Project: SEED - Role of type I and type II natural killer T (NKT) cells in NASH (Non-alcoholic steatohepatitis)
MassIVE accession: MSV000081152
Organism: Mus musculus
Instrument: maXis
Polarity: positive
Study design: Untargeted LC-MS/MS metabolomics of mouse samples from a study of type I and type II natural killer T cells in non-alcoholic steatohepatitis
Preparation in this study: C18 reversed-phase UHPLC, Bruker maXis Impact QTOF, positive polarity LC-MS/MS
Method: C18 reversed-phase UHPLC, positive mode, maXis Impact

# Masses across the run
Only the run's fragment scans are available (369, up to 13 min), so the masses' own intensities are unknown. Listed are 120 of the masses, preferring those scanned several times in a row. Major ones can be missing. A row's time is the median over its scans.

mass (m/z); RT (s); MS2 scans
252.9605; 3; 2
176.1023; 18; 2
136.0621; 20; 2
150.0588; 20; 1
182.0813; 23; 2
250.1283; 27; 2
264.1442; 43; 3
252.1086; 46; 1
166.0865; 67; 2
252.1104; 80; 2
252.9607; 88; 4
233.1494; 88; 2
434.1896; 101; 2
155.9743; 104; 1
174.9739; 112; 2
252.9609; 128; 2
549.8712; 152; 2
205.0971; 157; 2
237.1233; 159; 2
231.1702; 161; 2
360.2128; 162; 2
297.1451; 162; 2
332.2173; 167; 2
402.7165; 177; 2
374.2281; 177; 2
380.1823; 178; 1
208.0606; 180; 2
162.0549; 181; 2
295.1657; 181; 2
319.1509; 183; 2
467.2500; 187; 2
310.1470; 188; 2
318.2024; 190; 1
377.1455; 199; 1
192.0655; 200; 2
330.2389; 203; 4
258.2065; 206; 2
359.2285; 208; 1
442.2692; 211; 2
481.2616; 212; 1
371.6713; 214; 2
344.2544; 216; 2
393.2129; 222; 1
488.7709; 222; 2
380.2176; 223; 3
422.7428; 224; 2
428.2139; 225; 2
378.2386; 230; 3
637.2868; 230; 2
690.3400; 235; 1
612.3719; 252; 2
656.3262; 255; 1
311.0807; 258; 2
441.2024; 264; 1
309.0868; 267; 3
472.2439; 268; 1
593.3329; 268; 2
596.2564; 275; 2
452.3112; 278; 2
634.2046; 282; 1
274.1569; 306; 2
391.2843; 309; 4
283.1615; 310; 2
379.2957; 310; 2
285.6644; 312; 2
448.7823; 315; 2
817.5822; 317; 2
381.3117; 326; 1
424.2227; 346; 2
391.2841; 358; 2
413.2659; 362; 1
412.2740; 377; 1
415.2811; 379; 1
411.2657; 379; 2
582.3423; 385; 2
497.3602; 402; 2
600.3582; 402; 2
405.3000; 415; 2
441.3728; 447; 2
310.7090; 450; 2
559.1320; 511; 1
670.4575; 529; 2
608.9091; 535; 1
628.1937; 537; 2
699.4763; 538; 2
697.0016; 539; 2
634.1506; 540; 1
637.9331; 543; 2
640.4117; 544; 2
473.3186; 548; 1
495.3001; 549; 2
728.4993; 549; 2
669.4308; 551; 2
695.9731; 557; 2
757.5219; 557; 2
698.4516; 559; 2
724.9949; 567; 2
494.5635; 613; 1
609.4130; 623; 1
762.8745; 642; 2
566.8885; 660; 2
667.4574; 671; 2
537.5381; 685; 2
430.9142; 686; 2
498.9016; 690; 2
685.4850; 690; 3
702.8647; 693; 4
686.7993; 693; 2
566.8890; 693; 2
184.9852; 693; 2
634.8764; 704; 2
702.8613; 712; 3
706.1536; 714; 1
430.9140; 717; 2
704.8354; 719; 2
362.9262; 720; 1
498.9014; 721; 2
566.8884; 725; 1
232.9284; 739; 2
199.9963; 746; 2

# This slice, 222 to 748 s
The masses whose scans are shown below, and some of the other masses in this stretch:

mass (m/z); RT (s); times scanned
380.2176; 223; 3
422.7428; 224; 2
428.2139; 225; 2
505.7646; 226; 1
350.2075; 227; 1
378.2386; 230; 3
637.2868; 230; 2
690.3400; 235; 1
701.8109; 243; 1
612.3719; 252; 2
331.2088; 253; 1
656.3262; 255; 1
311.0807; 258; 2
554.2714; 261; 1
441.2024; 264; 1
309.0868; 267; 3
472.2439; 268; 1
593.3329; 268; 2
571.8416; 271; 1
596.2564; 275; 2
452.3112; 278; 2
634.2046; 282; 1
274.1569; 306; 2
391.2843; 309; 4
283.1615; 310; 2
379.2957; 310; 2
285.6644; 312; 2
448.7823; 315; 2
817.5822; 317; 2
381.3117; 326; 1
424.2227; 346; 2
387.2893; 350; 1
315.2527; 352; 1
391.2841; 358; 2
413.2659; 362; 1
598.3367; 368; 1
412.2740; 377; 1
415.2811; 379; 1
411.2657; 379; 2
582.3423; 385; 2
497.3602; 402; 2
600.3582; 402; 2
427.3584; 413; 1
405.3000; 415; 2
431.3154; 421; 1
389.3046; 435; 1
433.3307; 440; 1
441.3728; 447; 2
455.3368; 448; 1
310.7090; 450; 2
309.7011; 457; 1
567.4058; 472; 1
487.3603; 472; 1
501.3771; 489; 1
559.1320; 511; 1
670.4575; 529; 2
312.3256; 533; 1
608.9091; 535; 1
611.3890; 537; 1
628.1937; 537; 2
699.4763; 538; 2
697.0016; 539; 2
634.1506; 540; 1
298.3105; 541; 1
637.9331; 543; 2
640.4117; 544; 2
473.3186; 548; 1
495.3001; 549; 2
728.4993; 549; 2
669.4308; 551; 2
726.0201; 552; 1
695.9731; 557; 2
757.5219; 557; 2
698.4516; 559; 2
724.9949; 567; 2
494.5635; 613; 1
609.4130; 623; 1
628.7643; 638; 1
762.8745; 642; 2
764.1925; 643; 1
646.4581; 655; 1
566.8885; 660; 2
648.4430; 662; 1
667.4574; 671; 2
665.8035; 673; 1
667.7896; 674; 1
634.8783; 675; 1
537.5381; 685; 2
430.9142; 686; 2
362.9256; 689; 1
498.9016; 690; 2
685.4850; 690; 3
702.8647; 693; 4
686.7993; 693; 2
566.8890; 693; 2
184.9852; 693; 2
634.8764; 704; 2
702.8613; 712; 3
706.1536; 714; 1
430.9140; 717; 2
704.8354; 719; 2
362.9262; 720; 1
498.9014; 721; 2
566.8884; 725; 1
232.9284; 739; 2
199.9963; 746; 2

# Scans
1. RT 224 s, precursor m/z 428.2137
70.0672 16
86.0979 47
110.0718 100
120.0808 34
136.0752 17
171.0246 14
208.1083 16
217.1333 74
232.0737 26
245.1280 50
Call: Low-mass fragments fit 120.0808 C8H10N+, 110.0718 C5H8N3+. Often a marker: 120.0808 (phenylalanine immonium), 110.0718 (histidine immonium); isomers are possible.

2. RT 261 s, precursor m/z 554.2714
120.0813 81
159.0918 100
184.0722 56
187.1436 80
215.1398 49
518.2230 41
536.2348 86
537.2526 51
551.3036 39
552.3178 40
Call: Low-mass fragments fit 159.0918 C10H11N2+, 120.0813 C8H10N+. Often a marker: 159.0918 (tryptophan immonium), 120.0813 (phenylalanine immonium); isomers are possible.

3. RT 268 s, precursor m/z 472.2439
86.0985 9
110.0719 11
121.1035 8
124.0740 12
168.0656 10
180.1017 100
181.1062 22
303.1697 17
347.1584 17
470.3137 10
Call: C25H34N3O6+; most likely C25H33N3O6 as [M+H]+. No structure assigned. A better scan would help confirm this.
Peak formulas, by exact mass: 110.0719 C5H8N3+ | 168.0656 C8H10NO3+ | 180.1017 C10H14NO2+ | 303.1697 C17H23N2O3+ (C8H11NO3 lost)

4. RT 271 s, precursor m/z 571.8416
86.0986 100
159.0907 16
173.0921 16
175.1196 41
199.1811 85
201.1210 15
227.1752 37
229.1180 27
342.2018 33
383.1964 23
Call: Low-mass fragments fit 173.0921 C7H13N2O3+.

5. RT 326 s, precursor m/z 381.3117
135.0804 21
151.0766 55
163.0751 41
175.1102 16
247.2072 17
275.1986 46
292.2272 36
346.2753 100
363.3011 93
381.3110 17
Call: Tentative composition C22H41N2O3+.
Peak formulas, by exact mass: 135.0804 C9H11O+ | 151.0766 C9H11O2+ | 163.0751 C10H11O2+ | 292.2272 C18H30NO2+ (C4H11NO lost) | 346.2753 C22H36NO2+ (H2O + NH3 lost) | 363.3011 C22H39N2O2+ (H2O lost) | 381.3110 precursor

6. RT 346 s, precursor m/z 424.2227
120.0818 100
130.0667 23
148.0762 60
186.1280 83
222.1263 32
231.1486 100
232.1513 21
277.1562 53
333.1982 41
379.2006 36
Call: C24H30N3O4+; most likely C24H29N3O4 as [M+H]+. No structure assigned.
Peak formulas, by exact mass: 120.0818 C8H10N+ | 148.0762 C9H10NO+ | 186.1280 C13H16N+ | 222.1263 C13H18O3+• | 277.1562 C15H21N2O3+ (C9H9NO lost)

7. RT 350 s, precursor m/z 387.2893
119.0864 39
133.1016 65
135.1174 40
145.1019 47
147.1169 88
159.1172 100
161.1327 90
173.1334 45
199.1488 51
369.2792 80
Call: [M+H-2H2O]+ of C25H42O5; probably COC(=O)CCC(C)C1CCC2C3C(O)C(O)C4CC(O)CCC4(C)C3CCC12C or a near isomer.
Peak formulas, by exact mass: 119.0864 C9H11+ | 133.1016 C10H13+ | 135.1174 C10H15+ | 145.1019 C11H13+ | 147.1169 C11H15+ | 159.1172 C12H15+ | 161.1327 C12H17+ | 173.1334 C13H17+ | 199.1488 C15H19+ (C10H20O3 lost) | 369.2792 C25H37O2+ (H2O lost)
Possible structures (probability): COC(=O)CCC(C)C1CCC2C3C(O)C(O)C4CC(O)CCC4(C)C3CCC12C as [M+H-2H2O]+ 0.23 | COC(=O)CCC(C)C1CCC2C3C(O)CC4(O)CC(O)CCC4(C)C3CCC12C as [M+H-2H2O]+ 0.08 | COC(=O)CCC(C)C1CCC2C3CC(=O)C4CC(O)CCC4(C)C3CCC12C as [M+H-H2O]+ 0.04 | other 0.65

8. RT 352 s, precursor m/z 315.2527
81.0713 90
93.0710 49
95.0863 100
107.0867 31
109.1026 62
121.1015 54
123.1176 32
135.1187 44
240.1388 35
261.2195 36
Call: C18H35O4+; most likely C18H34O4 as [M+H]+. No structure assigned.

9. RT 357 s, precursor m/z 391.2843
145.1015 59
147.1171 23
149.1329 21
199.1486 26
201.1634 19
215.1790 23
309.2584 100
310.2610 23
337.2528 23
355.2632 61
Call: Putatively 12-Ketolithocholic acid (C24H38O4, [M+H]+): CC(CCC(=O)O)C1CCC2C3CCC4CC(O)CCC4(C)C3CC(=O)C12C.
Peak formulas, by exact mass: 145.1015 C11H13+ | 147.1171 C11H15+ | 149.1329 C11H17+ | 199.1486 C15H19+ (C9H20O4 lost) | 201.1634 C15H21+ (C9H18O4 lost) | 215.1790 C16H23+ (C8H16O4 lost) | 309.2584 C23H33+ | 337.2528 C24H33O+ (3 H2O lost) | 355.2632 C24H35O2+ (2 H2O lost)

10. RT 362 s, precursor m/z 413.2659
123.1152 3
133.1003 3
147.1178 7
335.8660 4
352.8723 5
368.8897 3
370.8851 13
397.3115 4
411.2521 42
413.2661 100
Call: Comes out with scan 9, and together they fit one molecule, C24H38O4, as [M+H]+ there and [M+Na]+ here. The ion is then C24H38NaO4+.

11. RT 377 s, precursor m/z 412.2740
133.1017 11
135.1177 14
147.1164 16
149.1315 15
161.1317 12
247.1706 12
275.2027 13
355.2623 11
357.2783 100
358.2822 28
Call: Low-mass fragments fit 135.1177 C10H15+, 133.1017 C10H13+.

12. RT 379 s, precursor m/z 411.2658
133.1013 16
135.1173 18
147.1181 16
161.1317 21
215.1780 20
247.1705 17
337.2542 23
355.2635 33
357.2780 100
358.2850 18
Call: Low-mass fragments fit 135.1173 C10H15+, 133.1013 C10H13+.

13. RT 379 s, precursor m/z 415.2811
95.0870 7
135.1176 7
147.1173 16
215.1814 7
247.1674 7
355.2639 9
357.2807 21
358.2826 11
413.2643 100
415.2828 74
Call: The ion is C24H40NaO4+.

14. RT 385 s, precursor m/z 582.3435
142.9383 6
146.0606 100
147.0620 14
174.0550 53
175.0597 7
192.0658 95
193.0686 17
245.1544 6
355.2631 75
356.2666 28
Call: C34H48NO7+; most likely C34H47NO7 as [M+H]+. No structure assigned. A better scan would help confirm this.
Peak formulas, by exact mass: 146.0606 C9H8NO+ | 174.0550 C10H8NO2+ | 192.0658 C10H10NO3+ | 245.1544 C16H21O2+ | 355.2631 C24H35O2+
Possible structures for C34H47NO7 [M+H]+ (probability): CC(CCC(=O)O)C1CCC2C3C(O)CC4CC(OC(=O)CC5C(=O)Nc6ccccc65)CCC4(C)C3CC(O)C12C (in silico) 0.18 | other 0.82

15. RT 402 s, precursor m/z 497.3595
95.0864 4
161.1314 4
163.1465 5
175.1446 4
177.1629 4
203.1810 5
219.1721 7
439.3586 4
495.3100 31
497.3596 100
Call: Tentative composition C30H50NaO4+. A better scan would help confirm this.

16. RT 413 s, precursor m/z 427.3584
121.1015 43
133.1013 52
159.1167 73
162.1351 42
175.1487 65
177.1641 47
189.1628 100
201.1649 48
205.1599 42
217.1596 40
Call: Tentative composition C29H47O2+. A better scan would help confirm this.
Peak formulas, by exact mass: 121.1015 C9H13+ | 133.1013 C10H13+ | 159.1167 C12H15+ | 175.1487 C13H19+ | 177.1641 C13H21+ | 201.1649 C15H21+ | 205.1599 C14H21O+ | 217.1596 C15H21O+
Possible structures for C29H46O2 [M+H]+ (probability): CC1C(=O)CCC2(C)C1CCC1(C)C2CCC2C3C4OCC3(CCC4(C)C)CCC21C 0.05 | CC1(C)CCC23CCC4(C)C(CCC5C6(C)CCC(=O)C(C)(C)C6CCC54C)C2C1O3 0.04 | CC1(C)CCC2(O)CCC3(C)C(=CCC4C5(C)CCC(=O)C(C)(C)C5CCC43C)C2C1 0.03 | other 0.88

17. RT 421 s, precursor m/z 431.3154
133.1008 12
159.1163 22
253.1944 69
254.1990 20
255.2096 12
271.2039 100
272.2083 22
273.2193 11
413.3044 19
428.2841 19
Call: The ion is C27H43O4+. A better scan would help confirm this.

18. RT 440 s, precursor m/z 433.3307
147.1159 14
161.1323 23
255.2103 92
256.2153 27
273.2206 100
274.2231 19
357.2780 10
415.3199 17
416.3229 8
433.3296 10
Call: The ion is C27H45O4+.

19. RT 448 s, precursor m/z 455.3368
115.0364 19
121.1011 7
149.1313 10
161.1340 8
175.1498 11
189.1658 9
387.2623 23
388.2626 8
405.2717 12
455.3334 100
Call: Low-mass fragments fit 121.1011 C9H13+.

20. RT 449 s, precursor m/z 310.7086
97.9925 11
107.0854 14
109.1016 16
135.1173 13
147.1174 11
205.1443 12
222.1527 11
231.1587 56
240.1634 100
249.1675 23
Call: Low-mass fragments fit 109.1016 C8H13+, 107.0854 C8H11+.

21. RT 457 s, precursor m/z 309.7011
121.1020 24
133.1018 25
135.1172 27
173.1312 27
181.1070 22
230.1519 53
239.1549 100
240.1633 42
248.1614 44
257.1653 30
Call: No annotation.

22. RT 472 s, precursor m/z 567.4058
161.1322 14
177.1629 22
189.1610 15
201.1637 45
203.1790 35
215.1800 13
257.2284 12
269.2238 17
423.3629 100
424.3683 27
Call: Tentative composition C36H55O5+.
Peak formulas, by exact mass: 161.1322 C12H17+ | 201.1637 C15H21+ | 203.1790 C15H23+ | 215.1800 C16H23+ | 423.3629 C30H47O+ (C6H8O4 lost)
Possible structures for C36H56O6 [M+H-H2O]+ (probability): CC1=C(O)C(=O)CC(OC2CC(C)(C)CC3C4=CCC5C6(C)CCC(O)C(C)(CO)C6CCC5(C)C4(C)CCC23C)O1 0.14 | other 0.86

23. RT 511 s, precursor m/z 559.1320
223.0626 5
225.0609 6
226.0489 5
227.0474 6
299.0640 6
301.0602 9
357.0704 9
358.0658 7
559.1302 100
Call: Reads as siloxane background ion. A better scan would help confirm this.

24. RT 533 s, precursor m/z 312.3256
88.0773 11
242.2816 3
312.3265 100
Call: The ion is C20H42NO+. A better scan would help confirm this.

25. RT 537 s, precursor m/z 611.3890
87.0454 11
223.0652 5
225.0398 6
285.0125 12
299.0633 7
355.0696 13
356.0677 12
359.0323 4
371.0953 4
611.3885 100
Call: Reads as siloxane background ion. A better scan would help confirm this.

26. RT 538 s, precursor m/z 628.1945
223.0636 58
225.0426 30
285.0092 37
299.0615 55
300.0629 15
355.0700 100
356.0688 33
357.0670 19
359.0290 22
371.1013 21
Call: Reads as siloxane background ion.

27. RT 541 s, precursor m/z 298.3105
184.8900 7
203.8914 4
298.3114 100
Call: The ion is C19H40NO+. A better scan would help confirm this.

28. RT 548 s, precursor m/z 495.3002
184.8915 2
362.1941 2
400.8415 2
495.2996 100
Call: The ion is C29H45NaO3P+. This ion alone may not settle the call.

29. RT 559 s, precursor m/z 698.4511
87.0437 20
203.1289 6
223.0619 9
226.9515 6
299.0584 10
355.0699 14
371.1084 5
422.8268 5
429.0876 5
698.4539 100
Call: Reads as siloxane background ion.

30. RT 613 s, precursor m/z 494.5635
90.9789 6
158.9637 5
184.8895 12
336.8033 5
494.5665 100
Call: Reads as inorganic or metal-containing ion.

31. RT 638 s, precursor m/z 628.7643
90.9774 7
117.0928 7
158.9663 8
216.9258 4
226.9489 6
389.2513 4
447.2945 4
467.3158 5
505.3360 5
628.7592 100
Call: Reads as inorganic or metal-containing ion. A better scan would help confirm this.

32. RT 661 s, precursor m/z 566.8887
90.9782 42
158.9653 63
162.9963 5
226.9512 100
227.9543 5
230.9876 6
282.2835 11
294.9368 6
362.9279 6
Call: Reads as salt cluster ion.

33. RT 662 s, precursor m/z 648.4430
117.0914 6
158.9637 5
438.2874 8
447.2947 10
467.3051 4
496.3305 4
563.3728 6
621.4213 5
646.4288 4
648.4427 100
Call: Low-mass fragments fit 117.0914 C6H13O2+.

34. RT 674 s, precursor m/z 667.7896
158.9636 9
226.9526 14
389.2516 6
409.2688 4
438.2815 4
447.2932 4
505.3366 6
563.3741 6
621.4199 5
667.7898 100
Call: Reads as inorganic or metal-containing ion. A better scan would help confirm this.

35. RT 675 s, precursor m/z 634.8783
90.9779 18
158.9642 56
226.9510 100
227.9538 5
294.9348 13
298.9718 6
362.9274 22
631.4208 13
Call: Reads as salt cluster ion.

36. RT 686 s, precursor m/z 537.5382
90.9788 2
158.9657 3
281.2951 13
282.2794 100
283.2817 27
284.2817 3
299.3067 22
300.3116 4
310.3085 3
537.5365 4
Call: [M+H]+ of C34H68N2O2; probably N-[2-(hexadecanoylamino)ethyl]hexadecanamide, CCCCCCCCCCCCCCCC(=O)NCCNC(=O)CCCCCCCCCCCCCCC or a near isomer.
Peak formulas, by exact mass: 281.2951 C18H37N2+ | 282.2794 C18H36NO+ | 299.3067 C18H39N2O+ | 537.5365 precursor

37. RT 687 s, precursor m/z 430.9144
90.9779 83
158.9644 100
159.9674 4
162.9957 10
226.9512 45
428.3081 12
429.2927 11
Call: Reads as salt cluster ion.

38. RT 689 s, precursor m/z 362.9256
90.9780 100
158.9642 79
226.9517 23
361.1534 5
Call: Reads as salt cluster ion.

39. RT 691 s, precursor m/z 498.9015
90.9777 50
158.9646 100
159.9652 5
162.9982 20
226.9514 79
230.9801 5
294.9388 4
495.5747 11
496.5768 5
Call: Reads as salt cluster ion.

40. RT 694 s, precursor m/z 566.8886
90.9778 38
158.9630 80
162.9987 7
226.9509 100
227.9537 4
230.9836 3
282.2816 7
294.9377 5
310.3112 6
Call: Reads as salt cluster ion.

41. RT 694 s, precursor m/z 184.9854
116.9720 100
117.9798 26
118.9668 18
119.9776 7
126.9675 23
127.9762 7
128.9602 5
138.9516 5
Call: Reads as inorganic or metal-containing ion.

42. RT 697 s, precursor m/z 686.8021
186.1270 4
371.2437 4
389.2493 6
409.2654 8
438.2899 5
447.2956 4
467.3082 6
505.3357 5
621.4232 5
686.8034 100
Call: Reads as inorganic or metal-containing ion. A better scan would help confirm this.

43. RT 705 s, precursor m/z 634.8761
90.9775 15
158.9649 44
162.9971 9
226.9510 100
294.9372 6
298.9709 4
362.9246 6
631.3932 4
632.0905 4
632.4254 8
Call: Reads as salt cluster ion.

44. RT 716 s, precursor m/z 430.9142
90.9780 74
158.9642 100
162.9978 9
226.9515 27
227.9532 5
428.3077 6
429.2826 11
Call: Reads as salt cluster ion.

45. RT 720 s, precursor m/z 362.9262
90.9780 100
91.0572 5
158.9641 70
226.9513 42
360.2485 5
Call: Reads as salt cluster ion.

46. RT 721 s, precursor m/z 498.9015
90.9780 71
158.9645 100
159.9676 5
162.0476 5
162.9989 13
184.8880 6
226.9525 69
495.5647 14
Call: Reads as salt cluster ion.

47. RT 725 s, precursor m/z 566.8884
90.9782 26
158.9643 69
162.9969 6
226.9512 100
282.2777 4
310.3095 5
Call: Reads as salt cluster ion.

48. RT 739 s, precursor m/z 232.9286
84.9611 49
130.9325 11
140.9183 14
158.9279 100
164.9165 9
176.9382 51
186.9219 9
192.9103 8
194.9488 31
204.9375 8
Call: Reads as inorganic or metal-containing ion.

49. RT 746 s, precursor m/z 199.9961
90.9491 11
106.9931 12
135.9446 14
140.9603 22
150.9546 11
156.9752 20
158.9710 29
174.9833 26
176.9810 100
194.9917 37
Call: Reads as inorganic or metal-containing ion.

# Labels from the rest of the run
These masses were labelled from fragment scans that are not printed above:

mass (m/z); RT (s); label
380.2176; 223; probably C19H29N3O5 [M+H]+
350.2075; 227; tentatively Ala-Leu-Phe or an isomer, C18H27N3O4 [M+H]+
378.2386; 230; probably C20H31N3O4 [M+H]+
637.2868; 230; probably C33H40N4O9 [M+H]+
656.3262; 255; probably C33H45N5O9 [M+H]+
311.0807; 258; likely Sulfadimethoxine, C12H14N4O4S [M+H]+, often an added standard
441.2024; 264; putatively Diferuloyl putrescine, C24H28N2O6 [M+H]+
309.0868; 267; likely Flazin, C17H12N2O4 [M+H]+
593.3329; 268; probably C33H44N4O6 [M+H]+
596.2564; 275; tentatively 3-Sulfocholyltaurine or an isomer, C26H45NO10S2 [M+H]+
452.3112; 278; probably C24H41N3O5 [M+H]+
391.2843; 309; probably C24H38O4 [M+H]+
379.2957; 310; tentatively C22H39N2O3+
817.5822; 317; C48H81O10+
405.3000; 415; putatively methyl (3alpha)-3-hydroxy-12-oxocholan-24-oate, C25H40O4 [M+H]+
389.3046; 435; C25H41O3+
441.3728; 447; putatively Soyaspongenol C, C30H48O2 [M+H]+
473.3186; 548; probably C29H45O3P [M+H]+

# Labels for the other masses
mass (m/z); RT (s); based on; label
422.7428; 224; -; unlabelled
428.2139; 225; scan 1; unlabelled
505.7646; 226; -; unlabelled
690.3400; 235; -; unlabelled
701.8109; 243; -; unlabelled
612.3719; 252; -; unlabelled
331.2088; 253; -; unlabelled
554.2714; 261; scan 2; unlabelled
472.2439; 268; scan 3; probably C25H33N3O6 [M+H]+
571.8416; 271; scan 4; unlabelled
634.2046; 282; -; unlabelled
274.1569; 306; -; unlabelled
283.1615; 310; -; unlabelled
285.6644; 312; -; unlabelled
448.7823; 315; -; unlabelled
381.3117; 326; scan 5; tentatively C22H41N2O3+
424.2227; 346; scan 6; probably C24H29N3O4 [M+H]+
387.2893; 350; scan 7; likely COC(=O)CCC(C)C1CCC2C3C(O)C(O)C4CC(O)CCC4(C)C3CCC12C or an isomer, C25H42O5 [M+H-2H2O]+
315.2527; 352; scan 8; probably C18H34O4 [M+H]+
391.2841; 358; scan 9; putatively 12-Ketolithocholic acid, C24H38O4 [M+H]+
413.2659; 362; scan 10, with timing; probably [M+Na]+ of the molecule that gives 391.2841 (putatively 12-Ketolithocholic acid)
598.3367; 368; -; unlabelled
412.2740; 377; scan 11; unlabelled
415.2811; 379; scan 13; probably C24H40NaO4+
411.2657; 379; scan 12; unlabelled
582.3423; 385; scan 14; probably C34H47NO7 [M+H]+
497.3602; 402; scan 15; tentatively C30H50NaO4+
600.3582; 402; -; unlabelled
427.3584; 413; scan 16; tentatively C29H47O2+
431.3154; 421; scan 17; probably C27H43O4+
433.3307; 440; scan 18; probably C27H45O4+
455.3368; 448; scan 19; unlabelled
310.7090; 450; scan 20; unlabelled
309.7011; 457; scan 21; unlabelled
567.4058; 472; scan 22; tentatively C36H55O5+
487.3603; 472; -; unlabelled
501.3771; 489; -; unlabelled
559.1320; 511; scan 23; probably a siloxane background ion
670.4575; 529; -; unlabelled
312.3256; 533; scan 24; probably C20H42NO+
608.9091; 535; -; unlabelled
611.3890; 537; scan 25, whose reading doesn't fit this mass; unlabelled
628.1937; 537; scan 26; probably a siloxane background ion
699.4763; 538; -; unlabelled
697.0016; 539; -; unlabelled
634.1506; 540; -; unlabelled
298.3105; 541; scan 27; probably C19H40NO+
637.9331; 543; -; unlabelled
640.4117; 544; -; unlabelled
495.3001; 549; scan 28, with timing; probably [M+Na]+ of the molecule that gives 473.3186 (C29H45O3P)
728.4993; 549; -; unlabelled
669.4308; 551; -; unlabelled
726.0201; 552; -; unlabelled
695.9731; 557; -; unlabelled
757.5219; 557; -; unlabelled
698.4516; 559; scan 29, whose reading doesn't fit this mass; unlabelled
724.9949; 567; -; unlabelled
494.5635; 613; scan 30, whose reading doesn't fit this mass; unlabelled
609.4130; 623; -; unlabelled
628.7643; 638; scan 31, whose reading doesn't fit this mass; unlabelled
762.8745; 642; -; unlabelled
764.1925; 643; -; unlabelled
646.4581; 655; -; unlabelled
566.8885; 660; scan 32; probably a salt cluster ion
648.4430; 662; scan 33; unlabelled
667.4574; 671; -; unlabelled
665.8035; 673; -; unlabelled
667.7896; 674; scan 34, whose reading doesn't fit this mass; unlabelled
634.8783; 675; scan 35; probably a salt cluster ion
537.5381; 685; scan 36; likely N-[2-(hexadecanoylamino)ethyl]hexadecanamide or an isomer, C34H68N2O2 [M+H]+, usually a lab contaminant
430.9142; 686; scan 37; probably a salt cluster ion
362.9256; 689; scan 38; probably a salt cluster ion
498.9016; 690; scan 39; probably a salt cluster ion
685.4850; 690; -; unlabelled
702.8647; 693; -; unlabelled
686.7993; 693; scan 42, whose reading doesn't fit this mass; unlabelled
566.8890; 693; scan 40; probably a salt cluster ion
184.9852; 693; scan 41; probably an inorganic or metal-containing ion
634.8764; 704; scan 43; probably a salt cluster ion
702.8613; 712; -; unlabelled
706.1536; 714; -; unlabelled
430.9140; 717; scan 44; probably a salt cluster ion
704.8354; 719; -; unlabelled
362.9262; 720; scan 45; probably a salt cluster ion
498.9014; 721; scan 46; probably a salt cluster ion
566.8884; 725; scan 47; probably a salt cluster ion
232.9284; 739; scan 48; probably an inorganic or metal-containing ion
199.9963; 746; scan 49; probably an inorganic or metal-containing ion

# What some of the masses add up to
- At 358 s, 2 masses probably come from one molecule, putatively 12-Ketolithocholic acid (C24H38O4): 391.2841 [M+H]+ and 413.2659 [M+Na]+.
- At 548 s, 2 masses probably come from one molecule, C29H45O3P: 473.3186 [M+H]+ and 495.3001 [M+Na]+.